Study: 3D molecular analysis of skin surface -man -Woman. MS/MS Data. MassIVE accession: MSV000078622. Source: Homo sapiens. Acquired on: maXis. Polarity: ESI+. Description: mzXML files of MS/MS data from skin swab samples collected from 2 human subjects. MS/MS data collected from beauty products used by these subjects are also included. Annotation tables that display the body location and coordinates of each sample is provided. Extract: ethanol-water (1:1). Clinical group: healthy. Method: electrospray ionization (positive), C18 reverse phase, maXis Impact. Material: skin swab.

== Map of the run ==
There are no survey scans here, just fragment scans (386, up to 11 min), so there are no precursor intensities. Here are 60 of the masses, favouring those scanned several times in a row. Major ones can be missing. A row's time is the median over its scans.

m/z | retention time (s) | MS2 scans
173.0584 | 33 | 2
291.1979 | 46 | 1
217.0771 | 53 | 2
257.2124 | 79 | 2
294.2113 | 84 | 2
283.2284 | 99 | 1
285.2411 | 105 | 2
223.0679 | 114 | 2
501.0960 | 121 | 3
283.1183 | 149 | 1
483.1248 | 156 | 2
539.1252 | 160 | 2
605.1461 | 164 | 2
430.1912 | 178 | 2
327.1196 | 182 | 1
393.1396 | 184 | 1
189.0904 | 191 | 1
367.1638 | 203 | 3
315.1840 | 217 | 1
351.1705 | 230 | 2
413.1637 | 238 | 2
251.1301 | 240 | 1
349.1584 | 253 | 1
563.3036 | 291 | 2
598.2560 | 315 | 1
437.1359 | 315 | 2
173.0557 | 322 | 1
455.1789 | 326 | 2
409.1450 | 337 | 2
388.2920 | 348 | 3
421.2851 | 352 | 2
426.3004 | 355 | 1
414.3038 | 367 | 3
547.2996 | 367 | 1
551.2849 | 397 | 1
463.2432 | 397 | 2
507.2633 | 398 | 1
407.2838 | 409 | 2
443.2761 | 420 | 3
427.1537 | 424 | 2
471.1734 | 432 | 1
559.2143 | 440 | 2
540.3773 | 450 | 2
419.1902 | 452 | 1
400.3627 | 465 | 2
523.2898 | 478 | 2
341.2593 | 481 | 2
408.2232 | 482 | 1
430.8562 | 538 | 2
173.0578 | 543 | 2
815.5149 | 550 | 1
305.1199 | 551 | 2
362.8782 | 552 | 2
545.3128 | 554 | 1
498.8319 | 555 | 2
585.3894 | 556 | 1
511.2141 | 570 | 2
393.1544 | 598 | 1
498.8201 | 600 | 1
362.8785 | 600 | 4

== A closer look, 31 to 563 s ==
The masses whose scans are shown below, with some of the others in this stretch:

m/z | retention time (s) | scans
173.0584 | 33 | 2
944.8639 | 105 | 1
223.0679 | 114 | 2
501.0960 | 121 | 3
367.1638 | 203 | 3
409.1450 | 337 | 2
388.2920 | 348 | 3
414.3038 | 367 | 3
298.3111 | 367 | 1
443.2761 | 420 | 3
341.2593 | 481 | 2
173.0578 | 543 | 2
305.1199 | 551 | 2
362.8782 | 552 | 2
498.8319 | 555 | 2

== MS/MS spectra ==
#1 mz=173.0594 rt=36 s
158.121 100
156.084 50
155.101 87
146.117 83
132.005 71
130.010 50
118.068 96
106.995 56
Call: Ion formula probably C11H9O2+. Much of the strong signal is not assigned to this ion.

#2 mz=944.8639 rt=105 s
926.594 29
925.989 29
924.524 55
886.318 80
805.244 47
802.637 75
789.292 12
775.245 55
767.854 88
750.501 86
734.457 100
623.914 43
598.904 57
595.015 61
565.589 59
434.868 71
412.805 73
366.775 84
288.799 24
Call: Ion formula probably C60H114NO6+. Much of the strong signal is not assigned to this ion.

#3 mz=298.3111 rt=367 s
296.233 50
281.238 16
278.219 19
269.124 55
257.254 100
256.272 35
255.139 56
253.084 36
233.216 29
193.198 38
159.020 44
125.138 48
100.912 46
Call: Ion formula probably C19H40NO+. Much of the strong signal is not assigned to this ion.

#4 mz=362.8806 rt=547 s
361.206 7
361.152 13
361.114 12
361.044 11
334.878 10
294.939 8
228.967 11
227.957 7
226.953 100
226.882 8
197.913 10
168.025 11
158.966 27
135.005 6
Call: Reads as inorganic or metal-containing ion. Confidence 0.65.

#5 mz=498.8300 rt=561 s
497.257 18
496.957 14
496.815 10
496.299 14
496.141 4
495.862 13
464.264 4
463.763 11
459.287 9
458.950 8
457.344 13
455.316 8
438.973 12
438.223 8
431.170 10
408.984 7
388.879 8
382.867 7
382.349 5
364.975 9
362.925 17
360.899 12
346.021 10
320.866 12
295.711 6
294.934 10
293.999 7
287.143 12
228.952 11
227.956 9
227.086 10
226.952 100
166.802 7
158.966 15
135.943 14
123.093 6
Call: Reads as inorganic or metal-containing ion. Confidence 0.65.

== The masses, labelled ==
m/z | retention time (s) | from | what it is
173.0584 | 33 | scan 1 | tentatively C11H9O2+ (the spectrum may be mixed)
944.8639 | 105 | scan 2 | tentatively C60H114NO6+ (the spectrum may be mixed)
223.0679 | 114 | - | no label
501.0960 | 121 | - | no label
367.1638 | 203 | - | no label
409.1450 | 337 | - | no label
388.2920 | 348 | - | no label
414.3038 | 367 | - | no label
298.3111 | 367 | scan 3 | tentatively C19H40NO+ (the spectrum may be mixed)
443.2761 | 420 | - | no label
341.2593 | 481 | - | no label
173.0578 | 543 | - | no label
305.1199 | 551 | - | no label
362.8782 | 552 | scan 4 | probably an inorganic or metal-containing ion
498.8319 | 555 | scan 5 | probably an inorganic or metal-containing ion